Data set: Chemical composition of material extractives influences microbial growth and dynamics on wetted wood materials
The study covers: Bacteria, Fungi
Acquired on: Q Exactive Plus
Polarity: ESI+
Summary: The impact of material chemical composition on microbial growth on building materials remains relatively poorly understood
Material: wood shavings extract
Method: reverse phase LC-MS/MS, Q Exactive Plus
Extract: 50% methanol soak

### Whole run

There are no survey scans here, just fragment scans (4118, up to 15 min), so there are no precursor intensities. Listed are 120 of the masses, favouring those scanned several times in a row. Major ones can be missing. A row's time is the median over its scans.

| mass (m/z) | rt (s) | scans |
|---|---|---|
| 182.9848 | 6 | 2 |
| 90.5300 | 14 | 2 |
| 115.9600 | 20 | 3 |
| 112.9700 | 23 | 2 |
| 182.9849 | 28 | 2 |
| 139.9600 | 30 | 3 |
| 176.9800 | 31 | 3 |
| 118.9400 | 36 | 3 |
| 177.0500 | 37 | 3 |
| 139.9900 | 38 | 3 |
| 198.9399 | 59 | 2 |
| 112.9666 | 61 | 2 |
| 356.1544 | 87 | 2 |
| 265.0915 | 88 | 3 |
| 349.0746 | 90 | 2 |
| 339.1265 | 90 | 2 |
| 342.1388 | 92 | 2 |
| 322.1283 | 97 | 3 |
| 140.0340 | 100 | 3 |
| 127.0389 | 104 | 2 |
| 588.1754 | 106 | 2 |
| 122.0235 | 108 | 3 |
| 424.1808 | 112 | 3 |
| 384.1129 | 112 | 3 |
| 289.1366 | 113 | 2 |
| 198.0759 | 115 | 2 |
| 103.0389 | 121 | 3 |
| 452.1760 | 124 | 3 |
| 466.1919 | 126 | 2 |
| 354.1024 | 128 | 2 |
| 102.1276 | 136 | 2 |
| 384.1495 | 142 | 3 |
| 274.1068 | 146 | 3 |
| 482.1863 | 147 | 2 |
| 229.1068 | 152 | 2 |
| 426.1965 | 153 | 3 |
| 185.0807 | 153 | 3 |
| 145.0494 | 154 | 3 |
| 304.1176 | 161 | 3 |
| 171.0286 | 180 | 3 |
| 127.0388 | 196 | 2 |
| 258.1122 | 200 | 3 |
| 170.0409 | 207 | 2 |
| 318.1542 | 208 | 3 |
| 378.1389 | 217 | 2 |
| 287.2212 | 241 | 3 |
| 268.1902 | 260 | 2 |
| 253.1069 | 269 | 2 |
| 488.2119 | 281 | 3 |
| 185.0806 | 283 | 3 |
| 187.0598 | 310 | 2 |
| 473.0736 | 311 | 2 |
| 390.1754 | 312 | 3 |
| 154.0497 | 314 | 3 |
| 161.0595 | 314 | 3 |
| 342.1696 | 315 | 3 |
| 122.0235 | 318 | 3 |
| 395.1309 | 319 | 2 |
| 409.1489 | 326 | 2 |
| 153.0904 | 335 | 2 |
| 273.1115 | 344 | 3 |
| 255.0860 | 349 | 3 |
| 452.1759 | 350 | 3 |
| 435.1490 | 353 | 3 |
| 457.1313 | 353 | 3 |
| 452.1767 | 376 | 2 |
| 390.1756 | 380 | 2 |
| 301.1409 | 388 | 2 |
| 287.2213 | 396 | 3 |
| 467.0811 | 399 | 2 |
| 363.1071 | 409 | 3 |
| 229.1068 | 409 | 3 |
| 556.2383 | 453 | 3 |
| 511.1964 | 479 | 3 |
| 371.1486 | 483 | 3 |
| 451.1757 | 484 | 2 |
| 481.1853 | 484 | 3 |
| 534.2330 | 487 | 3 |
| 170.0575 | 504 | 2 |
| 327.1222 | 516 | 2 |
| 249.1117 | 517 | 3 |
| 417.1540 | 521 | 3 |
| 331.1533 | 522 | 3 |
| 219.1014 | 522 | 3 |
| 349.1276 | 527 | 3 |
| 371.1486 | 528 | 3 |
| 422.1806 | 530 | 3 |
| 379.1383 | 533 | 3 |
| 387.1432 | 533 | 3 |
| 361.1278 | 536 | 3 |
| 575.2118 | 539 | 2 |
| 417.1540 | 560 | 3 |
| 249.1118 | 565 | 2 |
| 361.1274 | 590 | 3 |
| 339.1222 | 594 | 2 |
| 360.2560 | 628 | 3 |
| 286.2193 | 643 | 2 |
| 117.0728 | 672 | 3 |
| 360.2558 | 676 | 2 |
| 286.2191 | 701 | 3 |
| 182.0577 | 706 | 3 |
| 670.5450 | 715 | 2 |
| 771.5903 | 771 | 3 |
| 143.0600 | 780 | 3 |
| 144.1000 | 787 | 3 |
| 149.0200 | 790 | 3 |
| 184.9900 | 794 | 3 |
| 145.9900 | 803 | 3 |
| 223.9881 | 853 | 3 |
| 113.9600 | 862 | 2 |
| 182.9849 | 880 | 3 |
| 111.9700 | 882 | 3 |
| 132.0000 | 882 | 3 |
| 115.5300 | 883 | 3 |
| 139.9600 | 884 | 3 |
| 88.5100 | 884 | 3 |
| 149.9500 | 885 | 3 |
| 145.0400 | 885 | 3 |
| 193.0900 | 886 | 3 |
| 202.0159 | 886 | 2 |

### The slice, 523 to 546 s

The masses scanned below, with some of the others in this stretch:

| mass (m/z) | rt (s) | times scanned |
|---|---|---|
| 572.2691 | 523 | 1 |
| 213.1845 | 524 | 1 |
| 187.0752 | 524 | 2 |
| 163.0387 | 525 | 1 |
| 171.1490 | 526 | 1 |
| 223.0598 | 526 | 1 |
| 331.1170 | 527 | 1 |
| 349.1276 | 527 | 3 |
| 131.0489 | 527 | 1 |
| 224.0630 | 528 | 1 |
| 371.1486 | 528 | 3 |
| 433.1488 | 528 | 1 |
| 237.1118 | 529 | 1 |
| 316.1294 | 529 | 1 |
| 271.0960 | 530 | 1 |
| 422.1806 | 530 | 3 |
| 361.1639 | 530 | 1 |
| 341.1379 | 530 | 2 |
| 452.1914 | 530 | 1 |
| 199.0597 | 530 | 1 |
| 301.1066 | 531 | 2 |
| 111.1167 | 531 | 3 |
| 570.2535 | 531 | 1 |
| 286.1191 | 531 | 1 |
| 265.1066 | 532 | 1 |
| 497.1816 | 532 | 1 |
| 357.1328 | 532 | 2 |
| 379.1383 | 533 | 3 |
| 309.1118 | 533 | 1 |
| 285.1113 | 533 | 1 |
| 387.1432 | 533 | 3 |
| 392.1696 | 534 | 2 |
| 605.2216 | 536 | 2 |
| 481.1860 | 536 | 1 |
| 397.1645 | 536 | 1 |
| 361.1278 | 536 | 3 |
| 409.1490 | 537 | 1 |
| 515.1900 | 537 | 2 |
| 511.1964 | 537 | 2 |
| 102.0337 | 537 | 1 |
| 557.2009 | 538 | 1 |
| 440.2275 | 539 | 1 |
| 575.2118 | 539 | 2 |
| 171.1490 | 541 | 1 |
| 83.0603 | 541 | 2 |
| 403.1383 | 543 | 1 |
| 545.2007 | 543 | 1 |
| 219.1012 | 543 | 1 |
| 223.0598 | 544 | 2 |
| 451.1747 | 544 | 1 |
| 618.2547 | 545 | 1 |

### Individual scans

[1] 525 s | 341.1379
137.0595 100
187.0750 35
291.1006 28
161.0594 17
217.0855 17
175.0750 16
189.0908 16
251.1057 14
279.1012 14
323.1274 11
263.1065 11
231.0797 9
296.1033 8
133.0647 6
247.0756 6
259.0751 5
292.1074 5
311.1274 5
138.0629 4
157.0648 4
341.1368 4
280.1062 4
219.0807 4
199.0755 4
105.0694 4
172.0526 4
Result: The ion is C20H21O5+. Estimated probability 1.00.
Peaks:
m/z 133.0647 C9H9O+
m/z 137.0595 C8H9O2+
m/z 157.0648 C11H9O+ (loss of C9H12O4)
m/z 161.0594 C10H9O2+ (loss of C10H12O3)
m/z 175.0750 C11H11O2+ (loss of C9H10O3)
m/z 187.0750 C12H11O2+ (loss of C8H10O3)
m/z 189.0908 C12H13O2+ (loss of C8H8O3)
m/z 217.0855 C13H13O3+ (loss of C7H8O2)
m/z 219.0807 C16H11O+ (loss of C4H10O4)
m/z 231.0797 C17H11O+
m/z 247.0756 C17H11O2+
m/z 251.1057 C17H15O2+ (loss of C3H6O3)
m/z 259.0751 C18H11O2+
m/z 263.1065 C18H15O2+ (loss of C2H6O3)
m/z 279.1012 C18H15O3+ (loss of C2H6O2)
m/z 291.1006 C19H15O3+
m/z 311.1274 C19H19O4+ (loss of CH2O)
m/z 323.1274 C20H19O4+ (loss of H2O)
m/z 341.1368 precursor

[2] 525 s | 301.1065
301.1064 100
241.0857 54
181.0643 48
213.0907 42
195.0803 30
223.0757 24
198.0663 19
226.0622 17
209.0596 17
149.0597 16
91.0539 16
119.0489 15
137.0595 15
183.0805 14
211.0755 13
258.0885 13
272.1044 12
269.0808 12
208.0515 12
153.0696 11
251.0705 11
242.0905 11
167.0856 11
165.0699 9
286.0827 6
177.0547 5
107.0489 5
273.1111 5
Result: Ion C17H17O5+, likely [M+H]+ of C17H16O5; structure open. Estimated probability 0.95.
Peaks:
m/z 91.0539 C7H7+
m/z 107.0489 C7H7O+ (loss of C10H10O4)
m/z 119.0489 C8H7O+ (loss of C9H10O4)
m/z 137.0595 C8H9O2+ (loss of C9H8O3)
m/z 149.0597 C9H9O2+ (loss of C8H8O3)
m/z 153.0696 C12H9+ (loss of C5H8O5)
m/z 165.0699 C13H9+ (loss of C4H8O5)
m/z 167.0856 C13H11+ (loss of C4H6O5)
m/z 177.0547 C10H9O3+ (loss of C7H8O2)
m/z 181.0643 C13H9O+ (loss of C4H8O4)
m/z 183.0805 C13H11O+ (loss of C4H6O4)
m/z 195.0803 C14H11O+ (loss of C3H6O4)
m/z 198.0663 C13H10O2+•
m/z 208.0515 C14H8O2+•
m/z 209.0596 C14H9O2+ (loss of C3H8O3)
m/z 211.0755 C14H11O2+ (loss of C3H6O3)
m/z 213.0907 C14H13O2+ (loss of C3H4O3)
m/z 223.0757 C15H11O2+ (loss of C2H6O3)
m/z 226.0622 C14H10O3+•
m/z 241.0857 C15H13O3+ (loss of C2H4O2)
m/z 251.0705 C16H11O3+
m/z 258.0885 C15H14O4+•
m/z 269.0808 C16H13O4+ (loss of CH4O)
m/z 272.1044 C16H16O4+•
m/z 273.1111 C16H17O4+ (loss of CO)
m/z 286.0827 C16H14O5+•
m/z 301.1064 precursor

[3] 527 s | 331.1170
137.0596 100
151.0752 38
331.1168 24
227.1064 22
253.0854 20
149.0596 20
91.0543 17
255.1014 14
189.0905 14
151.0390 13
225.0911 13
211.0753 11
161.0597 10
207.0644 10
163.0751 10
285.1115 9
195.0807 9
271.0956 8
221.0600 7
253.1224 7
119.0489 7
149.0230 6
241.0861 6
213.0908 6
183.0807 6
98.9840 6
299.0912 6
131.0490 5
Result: Tentative composition C18H19O6+. Estimated probability 0.81.
Peaks:
m/z 91.0543 C7H7+
m/z 119.0489 C8H7O+
m/z 131.0490 C9H7O+
m/z 137.0596 C8H9O2+ (loss of C10H10O4)
m/z 149.0230 C8H5O3+ (loss of C10H14O3)
m/z 149.0596 C9H9O2+ (loss of C9H10O4)
m/z 151.0390 C8H7O3+ (loss of C10H12O3)
m/z 151.0752 C9H11O2+ (loss of C9H8O4)
m/z 161.0597 C10H9O2+ (loss of C8H10O4)
m/z 163.0751 C10H11O2+ (loss of C8H8O4)
m/z 183.0807 C13H11O+ (loss of C5H8O5)
m/z 189.0905 C12H13O2+ (loss of C6H6O4)
m/z 195.0807 C14H11O+ (loss of C4H8O5)
m/z 207.0644 C11H11O4+ (loss of C7H8O2)
m/z 211.0753 C14H11O2+ (loss of C4H8O4)
m/z 213.0908 C14H13O2+ (loss of C4H6O4)
m/z 221.0600 C15H9O2+
m/z 225.0911 C15H13O2+ (loss of C3H6O4)
m/z 227.1064 C15H15O2+ (loss of C3H4O4)
m/z 241.0861 C15H13O3+ (loss of C3H6O3)
m/z 253.0854 C16H13O3+ (loss of C2H6O3)
m/z 253.1224 C17H17O2+ (loss of CH2O4)
m/z 255.1014 C16H15O3+ (loss of C2H4O3)
m/z 271.0956 C16H15O4+ (loss of C2H4O2)
m/z 285.1115 C17H17O4+ (loss of CH2O2)
m/z 299.0912 C17H15O5+ (loss of CH4O)
m/z 331.1168 precursor

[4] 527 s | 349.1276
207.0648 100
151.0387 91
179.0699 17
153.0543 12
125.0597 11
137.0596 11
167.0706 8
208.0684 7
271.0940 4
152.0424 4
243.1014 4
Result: The ion is C18H21O7+. Estimated probability 1.00.
Peaks:
m/z 125.0597 C7H9O2+
m/z 137.0596 C8H9O2+
m/z 151.0387 C8H7O3+ (loss of C10H14O4)
m/z 153.0543 C8H9O3+ (loss of C10H12O4)
m/z 167.0706 C9H11O3+ (loss of C9H10O4)
m/z 179.0699 C10H11O3+ (loss of C8H10O4)
m/z 207.0648 C11H11O4+ (loss of C7H10O3)
m/z 243.1014 C15H15O3+ (loss of C3H6O4)

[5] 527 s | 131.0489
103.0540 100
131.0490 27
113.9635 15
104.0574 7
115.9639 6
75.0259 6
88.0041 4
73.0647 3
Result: The ion is C9H7O+. Estimated probability 0.99.
Peaks:
m/z 103.0540 C8H7+ (loss of CO)
m/z 131.0490 precursor

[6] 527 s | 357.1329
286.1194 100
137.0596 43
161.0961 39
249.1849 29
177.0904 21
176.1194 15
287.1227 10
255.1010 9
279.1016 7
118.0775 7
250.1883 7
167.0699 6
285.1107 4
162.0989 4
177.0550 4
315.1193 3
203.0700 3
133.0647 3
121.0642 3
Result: The ion is C20H21O6+. Estimated probability 0.96.
Peaks:
m/z 137.0596 C8H9O2+
m/z 161.0961 C11H13O+ (loss of C9H8O5)
m/z 167.0699 C9H11O3+ (loss of C11H10O3)
m/z 176.1194 C12H16O+•
m/z 177.0904 C11H13O2+ (loss of C9H8O4)
m/z 255.1010 C16H15O3+ (loss of C4H6O3)
m/z 279.1016 C18H15O3+ (loss of C2H6O3)
m/z 285.1107 C17H17O4+ (loss of C3H4O2)
m/z 286.1194 C17H18O4+•

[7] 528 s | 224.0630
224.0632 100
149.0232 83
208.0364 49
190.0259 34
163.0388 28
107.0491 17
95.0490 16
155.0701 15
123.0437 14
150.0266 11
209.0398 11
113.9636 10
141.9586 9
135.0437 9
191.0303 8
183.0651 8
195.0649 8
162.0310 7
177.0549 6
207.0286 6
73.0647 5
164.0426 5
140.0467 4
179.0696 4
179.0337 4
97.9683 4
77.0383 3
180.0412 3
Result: Ion C11H11O5+, likely [M+H]+ of C11H10O5; structure open. The selected precursor is its M+1 isotope peak. Estimated probability 0.87.

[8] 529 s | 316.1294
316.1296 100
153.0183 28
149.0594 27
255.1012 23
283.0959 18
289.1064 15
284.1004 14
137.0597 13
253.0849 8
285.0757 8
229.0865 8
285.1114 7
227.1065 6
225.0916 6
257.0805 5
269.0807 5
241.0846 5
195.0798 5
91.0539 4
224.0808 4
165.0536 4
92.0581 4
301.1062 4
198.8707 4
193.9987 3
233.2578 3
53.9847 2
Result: Reads as calcium adduct ion (CaC12H24N2O5+). Estimated probability 0.52.

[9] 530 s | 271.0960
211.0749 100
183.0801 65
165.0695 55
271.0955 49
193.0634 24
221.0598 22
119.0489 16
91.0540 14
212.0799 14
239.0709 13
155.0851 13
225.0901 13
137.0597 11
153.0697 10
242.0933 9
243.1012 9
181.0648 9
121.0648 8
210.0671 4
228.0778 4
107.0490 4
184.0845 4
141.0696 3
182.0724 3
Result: The ion is C16H15O4+. Estimated probability 1.00. Likely class: Stilbenes.
Peaks:
m/z 91.0540 C7H7+ (loss of C9H8O4)
m/z 119.0489 C8H7O+ (loss of C8H8O3)
m/z 121.0648 C8H9O+ (loss of C8H6O3)
m/z 137.0597 C8H9O2+ (loss of C8H6O2)
m/z 153.0697 C12H9+ (loss of C4H6O4)
m/z 155.0851 C12H11+ (loss of C4H4O4)
m/z 165.0695 C13H9+ (loss of C3H6O4)
m/z 181.0648 C13H9O+ (loss of C3H6O3)
m/z 183.0801 C13H11O+ (loss of C3H4O3)
m/z 211.0749 C14H11O2+ (loss of C2H4O2)
m/z 221.0598 C15H9O2+
m/z 225.0901 C15H13O2+ (loss of CH2O2)
m/z 239.0709 C15H11O3+ (loss of CH4O)
m/z 243.1012 C15H15O3+ (loss of CO)
m/z 271.0955 precursor

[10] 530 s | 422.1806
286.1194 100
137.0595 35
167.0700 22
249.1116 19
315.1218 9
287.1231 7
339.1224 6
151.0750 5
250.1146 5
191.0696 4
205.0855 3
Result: Ion C21H28NO8+, likely [M+NH4]+ of C21H24O8; structure open. Estimated probability 0.93.
Peaks:
m/z 137.0595 C8H9O2+
m/z 151.0750 C9H11O2+
m/z 167.0700 C9H11O3+
m/z 249.1116 C14H17O4+ (loss of C7H11NO4)
m/z 286.1194 C17H18O4+•
m/z 315.1218 C18H19O5+ (loss of C3H9NO3)
m/z 339.1224 C20H19O5+

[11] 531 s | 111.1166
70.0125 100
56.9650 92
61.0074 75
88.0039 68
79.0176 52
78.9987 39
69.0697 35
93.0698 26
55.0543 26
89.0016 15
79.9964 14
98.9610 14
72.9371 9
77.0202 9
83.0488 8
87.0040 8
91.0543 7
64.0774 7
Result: Tentative composition C8H15+. Possibly formed in the source. Much of the strong signal is not assigned to this ion.

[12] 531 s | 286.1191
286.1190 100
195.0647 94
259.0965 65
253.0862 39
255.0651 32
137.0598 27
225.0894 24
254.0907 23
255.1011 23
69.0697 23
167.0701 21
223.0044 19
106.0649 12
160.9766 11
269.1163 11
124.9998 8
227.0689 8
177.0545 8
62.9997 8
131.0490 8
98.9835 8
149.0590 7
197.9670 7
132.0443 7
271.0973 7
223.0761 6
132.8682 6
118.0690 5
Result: Fragments with one fitting formula: 137.0598 C8H9O2+, 106.0649 C7H8N+, 69.0697 C5H9+. Formula candidates: C13H21NO4P+, score 0.15. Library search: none.

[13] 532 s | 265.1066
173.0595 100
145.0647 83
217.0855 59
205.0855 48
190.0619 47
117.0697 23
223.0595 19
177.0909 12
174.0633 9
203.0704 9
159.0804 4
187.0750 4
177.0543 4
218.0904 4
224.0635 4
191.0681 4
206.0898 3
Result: The ion is C14H17O5+. Estimated probability 1.00.
Peaks:
m/z 117.0697 C9H9+ (loss of C5H8O5)
m/z 145.0647 C10H9O+ (loss of C4H8O4)
m/z 159.0804 C11H11O+ (loss of C3H6O4)
m/z 173.0595 C11H9O2+ (loss of C3H8O3)
m/z 177.0909 C11H13O2+ (loss of C3H4O3)
m/z 190.0619 C11H10O3+•
m/z 203.0704 C12H11O3+ (loss of C2H6O2)
m/z 205.0855 C12H13O3+ (loss of C2H4O2)
m/z 217.0855 C13H13O3+ (loss of CH4O2)
m/z 223.0595 C11H11O5+ (loss of C3H6)

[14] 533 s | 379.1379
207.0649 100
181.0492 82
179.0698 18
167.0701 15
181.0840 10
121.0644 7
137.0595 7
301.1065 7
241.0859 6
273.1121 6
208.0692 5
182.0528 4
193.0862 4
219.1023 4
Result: Ion C19H23O8+, likely [M+H]+ of C19H22O8; structure open. Estimated probability 0.95.
Peaks:
m/z 121.0644 C8H9O+
m/z 137.0595 C8H9O2+
m/z 167.0701 C9H11O3+
m/z 179.0698 C10H11O3+
m/z 181.0492 C9H9O4+ (loss of C10H14O4)
m/z 193.0862 C11H13O3+ (loss of C8H10O5)
m/z 207.0649 C11H11O4+ (loss of C8H12O4)
m/z 241.0859 C15H13O3+ (loss of C4H10O5)
m/z 273.1121 C16H17O4+ (loss of C3H6O4)
m/z 301.1065 C17H17O5+ (loss of C2H6O3)
Ranked candidates for C19H22O8 [M+H]+:
0.19 COc1cc(C(=O)C(CO)c2cc(OC)c(O)c(OC)c2)cc(OC)c1O
0.07 COc1cc(C(=O)C(CO)Oc2c(OC)cccc2OC)cc(OC)c1O
0.74 something else

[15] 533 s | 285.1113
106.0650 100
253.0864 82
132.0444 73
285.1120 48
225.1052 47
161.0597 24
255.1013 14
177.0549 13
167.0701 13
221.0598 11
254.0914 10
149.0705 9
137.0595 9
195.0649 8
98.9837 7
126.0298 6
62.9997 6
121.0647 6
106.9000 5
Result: Tentative composition C17H17O4+. A better scan would help confirm this.

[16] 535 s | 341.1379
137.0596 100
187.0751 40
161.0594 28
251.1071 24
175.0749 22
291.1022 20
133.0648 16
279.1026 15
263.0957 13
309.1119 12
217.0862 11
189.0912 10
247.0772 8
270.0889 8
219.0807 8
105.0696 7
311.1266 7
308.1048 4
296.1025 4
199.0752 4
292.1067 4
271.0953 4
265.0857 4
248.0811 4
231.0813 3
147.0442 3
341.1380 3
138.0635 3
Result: The ion is C20H21O5+. Estimated probability 1.00.
Peaks:
m/z 105.0696 C8H9+
m/z 133.0648 C9H9O+
m/z 137.0596 C8H9O2+
m/z 161.0594 C10H9O2+ (loss of C10H12O3)
m/z 175.0749 C11H11O2+ (loss of C9H10O3)
m/z 187.0751 C12H11O2+ (loss of C8H10O3)
m/z 189.0912 C12H13O2+ (loss of C8H8O3)
m/z 199.0752 C13H11O2+ (loss of C7H10O3)
m/z 217.0862 C13H13O3+ (loss of C7H8O2)
m/z 219.0807 C16H11O+ (loss of C4H10O4)
m/z 251.1071 C17H15O2+ (loss of C3H6O3)
m/z 291.1022 C19H15O3+
m/z 309.1119 C19H17O4+ (loss of CH4O)
m/z 311.1266 C19H19O4+ (loss of CH2O)
m/z 341.1380 precursor

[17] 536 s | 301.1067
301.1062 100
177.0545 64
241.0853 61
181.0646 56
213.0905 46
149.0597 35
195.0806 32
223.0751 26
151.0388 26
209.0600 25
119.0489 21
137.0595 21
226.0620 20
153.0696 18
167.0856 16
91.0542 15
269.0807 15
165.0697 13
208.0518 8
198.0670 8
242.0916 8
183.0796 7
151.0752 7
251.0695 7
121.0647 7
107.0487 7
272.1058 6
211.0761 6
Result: The ion is C17H17O5+. Estimated probability 1.00.
Peaks:
m/z 91.0542 C7H7+
m/z 107.0487 C7H7O+ (loss of C10H10O4)
m/z 119.0489 C8H7O+ (loss of C9H10O4)
m/z 121.0647 C8H9O+ (loss of C9H8O4)
m/z 137.0595 C8H9O2+ (loss of C9H8O3)
m/z 149.0597 C9H9O2+ (loss of C8H8O3)
m/z 151.0388 C8H7O3+ (loss of C9H10O2)
m/z 151.0752 C9H11O2+ (loss of C8H6O3)
m/z 153.0696 C12H9+ (loss of C5H8O5)
m/z 165.0697 C13H9+ (loss of C4H8O5)
m/z 167.0856 C13H11+ (loss of C4H6O5)
m/z 177.0545 C10H9O3+ (loss of C7H8O2)
m/z 181.0646 C13H9O+ (loss of C4H8O4)
m/z 183.0796 C13H11O+ (loss of C4H6O4)
m/z 195.0806 C14H11O+ (loss of C3H6O4)
m/z 198.0670 C13H10O2+•
m/z 208.0518 C14H8O2+•
m/z 209.0600 C14H9O2+ (loss of C3H8O3)
m/z 213.0905 C14H13O2+ (loss of C3H4O3)
m/z 223.0751 C15H11O2+ (loss of C2H6O3)
m/z 226.0620 C14H10O3+•
m/z 241.0853 C15H13O3+ (loss of C2H4O2)
m/z 251.0695 C16H11O3+
m/z 269.0807 C16H13O4+ (loss of CH4O)
m/z 301.1062 precursor

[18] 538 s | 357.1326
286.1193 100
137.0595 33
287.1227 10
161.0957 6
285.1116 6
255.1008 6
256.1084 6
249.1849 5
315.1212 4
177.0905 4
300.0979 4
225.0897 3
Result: The ion is C20H21O6+. Estimated probability 0.96.
Peaks:
m/z 137.0595 C8H9O2+
m/z 161.0957 C11H13O+ (loss of C9H8O5)
m/z 255.1008 C16H15O3+ (loss of C4H6O3)
m/z 285.1116 C17H17O4+ (loss of C3H4O2)
m/z 286.1193 C17H18O4+•
m/z 315.1212 C18H19O5+ (loss of C2H2O)

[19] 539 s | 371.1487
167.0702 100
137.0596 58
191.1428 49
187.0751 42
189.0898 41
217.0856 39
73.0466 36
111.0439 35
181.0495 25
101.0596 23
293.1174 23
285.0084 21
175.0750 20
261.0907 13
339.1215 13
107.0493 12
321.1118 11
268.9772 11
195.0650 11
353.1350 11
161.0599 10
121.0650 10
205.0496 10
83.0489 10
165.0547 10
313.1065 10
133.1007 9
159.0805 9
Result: Tentative composition C21H23O6+. Estimated probability 0.87.
Peaks:
m/z 83.0489 C5H7O+
m/z 101.0596 C5H9O2+
m/z 107.0493 C7H7O+
m/z 111.0439 C6H7O2+
m/z 121.0650 C8H9O+
m/z 133.1007 C10H13+
m/z 137.0596 C8H9O2+
m/z 159.0805 C11H11O+
m/z 161.0599 C10H9O2+
m/z 165.0547 C9H9O3+
m/z 167.0702 C9H11O3+
m/z 175.0750 C11H11O2+ (loss of C10H12O4)
m/z 181.0495 C9H9O4+ (loss of C12H14O2)
m/z 187.0751 C12H11O2+ (loss of C9H12O4)
m/z 189.0898 C12H13O2+ (loss of C9H10O4)
m/z 191.1428 C13H19O+ (loss of C8H4O5)
m/z 195.0650 C10H11O4+ (loss of C11H12O2)
m/z 205.0496 C11H9O4+ (loss of C10H14O2)
m/z 217.0856 C13H13O3+ (loss of C8H10O3)
m/z 261.0907 C18H13O2+
m/z 293.1174 C19H17O3+ (loss of C2H6O3)
m/z 313.1065 C18H17O5+ (loss of C3H6O)
m/z 321.1118 C20H17O4+
m/z 339.1215 C20H19O5+ (loss of CH4O)

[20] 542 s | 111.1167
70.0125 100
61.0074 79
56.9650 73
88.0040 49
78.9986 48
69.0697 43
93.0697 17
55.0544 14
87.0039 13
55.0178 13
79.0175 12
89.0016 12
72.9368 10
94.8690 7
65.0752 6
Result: Tentative composition C8H15+. Possibly formed in the source. Much of the strong signal is not assigned to this ion.

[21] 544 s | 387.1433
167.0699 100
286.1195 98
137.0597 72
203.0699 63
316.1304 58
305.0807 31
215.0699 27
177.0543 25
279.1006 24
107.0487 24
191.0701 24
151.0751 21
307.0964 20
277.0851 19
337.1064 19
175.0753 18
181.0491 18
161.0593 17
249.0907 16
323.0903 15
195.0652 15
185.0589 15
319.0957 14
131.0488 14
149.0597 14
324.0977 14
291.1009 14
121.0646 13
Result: The ion is C21H23O7+. Estimated probability 0.99.
Peaks:
m/z 107.0487 C7H7O+
m/z 121.0646 C8H9O+
m/z 131.0488 C9H7O+
m/z 137.0597 C8H9O2+
m/z 149.0597 C9H9O2+
m/z 151.0751 C9H11O2+
m/z 161.0593 C10H9O2+
m/z 167.0699 C9H11O3+
m/z 175.0753 C11H11O2+
m/z 177.0543 C10H9O3+
m/z 181.0491 C9H9O4+
m/z 185.0589 C12H9O2+
m/z 191.0701 C11H11O3+ (loss of C10H12O4)
m/z 195.0652 C10H11O4+ (loss of C11H12O3)
m/z 203.0699 C12H11O3+ (loss of C9H12O4)
m/z 215.0699 C13H11O3+ (loss of C8H12O4)
m/z 249.0907 C17H13O2+ (loss of C4H10O5)
m/z 277.0851 C18H13O3+
m/z 279.1006 C18H15O3+ (loss of C3H8O4)
m/z 286.1195 C17H18O4+•
m/z 291.1009 C19H15O3+
m/z 305.0807 C19H13O4+
m/z 307.0964 C19H15O4+
m/z 316.1304 C18H20O5+•
m/z 319.0957 C20H15O4+
m/z 323.0903 C19H15O5+
m/z 324.0977 C19H16O5+•
m/z 337.1064 C20H17O5+
Ranked candidates for C21H24O8 [M+H-H2O]+:
0.29 COc1cc(C=CC=O)ccc1OC(CO)C(O)c1cc(OC)c(O)c(OC)c1
0.03 Nitidanin, COc1cc(C2Oc3cc(C=CCO)cc(OC)c3OC2CO)cc(OC)c1O
0.68 something else

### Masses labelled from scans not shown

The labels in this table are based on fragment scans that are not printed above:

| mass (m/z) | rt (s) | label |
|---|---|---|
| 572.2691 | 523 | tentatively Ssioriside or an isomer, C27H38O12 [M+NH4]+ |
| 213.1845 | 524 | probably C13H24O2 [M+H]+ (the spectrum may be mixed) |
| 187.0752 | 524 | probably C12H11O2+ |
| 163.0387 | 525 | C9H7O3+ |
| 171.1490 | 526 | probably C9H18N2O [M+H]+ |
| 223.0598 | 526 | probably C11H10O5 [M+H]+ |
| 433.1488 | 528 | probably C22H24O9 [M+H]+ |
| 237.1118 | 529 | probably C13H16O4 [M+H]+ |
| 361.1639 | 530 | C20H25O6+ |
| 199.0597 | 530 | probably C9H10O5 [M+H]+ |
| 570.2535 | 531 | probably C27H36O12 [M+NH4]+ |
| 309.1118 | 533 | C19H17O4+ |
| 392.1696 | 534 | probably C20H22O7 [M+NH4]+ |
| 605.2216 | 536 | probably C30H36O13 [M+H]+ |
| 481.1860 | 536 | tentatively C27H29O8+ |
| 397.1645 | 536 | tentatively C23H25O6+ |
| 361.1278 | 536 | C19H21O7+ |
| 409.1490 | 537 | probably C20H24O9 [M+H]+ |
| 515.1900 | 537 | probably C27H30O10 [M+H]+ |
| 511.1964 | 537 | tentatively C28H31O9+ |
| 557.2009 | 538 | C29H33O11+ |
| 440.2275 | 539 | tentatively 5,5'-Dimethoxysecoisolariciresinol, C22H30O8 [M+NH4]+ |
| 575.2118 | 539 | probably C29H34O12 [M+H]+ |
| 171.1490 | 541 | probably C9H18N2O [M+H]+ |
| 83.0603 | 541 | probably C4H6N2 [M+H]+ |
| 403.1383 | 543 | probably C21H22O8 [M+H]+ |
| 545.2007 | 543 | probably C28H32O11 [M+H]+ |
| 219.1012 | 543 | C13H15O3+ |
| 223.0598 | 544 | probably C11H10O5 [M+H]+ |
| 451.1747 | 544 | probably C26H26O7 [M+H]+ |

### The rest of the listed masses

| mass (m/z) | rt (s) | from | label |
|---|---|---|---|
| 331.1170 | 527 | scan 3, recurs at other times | tentatively C18H19O6+ (perhaps background, or a peak's tail) |
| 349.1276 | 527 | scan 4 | C18H21O7+ |
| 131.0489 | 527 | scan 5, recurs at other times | C9H7O+ (perhaps background, or a peak's tail) |
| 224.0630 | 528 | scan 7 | perhaps an isotope peak of C11H11O5+ |
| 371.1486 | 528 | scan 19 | tentatively C21H23O6+ |
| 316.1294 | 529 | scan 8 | probably a calcium adduct ion |
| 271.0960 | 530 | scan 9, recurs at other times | C16H15O4+ (perhaps background, or a peak's tail) |
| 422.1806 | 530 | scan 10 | probably C21H24O8 [M+NH4]+ |
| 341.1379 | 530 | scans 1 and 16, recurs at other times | C20H21O5+ (perhaps background, or a peak's tail) |
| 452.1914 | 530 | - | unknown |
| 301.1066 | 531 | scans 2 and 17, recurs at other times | probably C17H16O5 [M+H]+ (perhaps background, or a peak's tail) |
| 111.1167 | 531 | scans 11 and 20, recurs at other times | tentatively C8H15+ (the spectrum may be mixed) (perhaps background, or a peak's tail) |
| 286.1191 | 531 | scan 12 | unknown |
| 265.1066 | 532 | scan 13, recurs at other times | C14H17O5+ (perhaps background, or a peak's tail) |
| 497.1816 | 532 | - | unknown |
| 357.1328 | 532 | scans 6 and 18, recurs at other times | C20H21O6+ (perhaps background, or a peak's tail) |
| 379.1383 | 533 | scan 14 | probably C19H22O8 [M+H]+ |
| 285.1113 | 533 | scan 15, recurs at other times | tentatively C17H17O4+ (perhaps background, or a peak's tail) |
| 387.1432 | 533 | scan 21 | C21H23O7+ |
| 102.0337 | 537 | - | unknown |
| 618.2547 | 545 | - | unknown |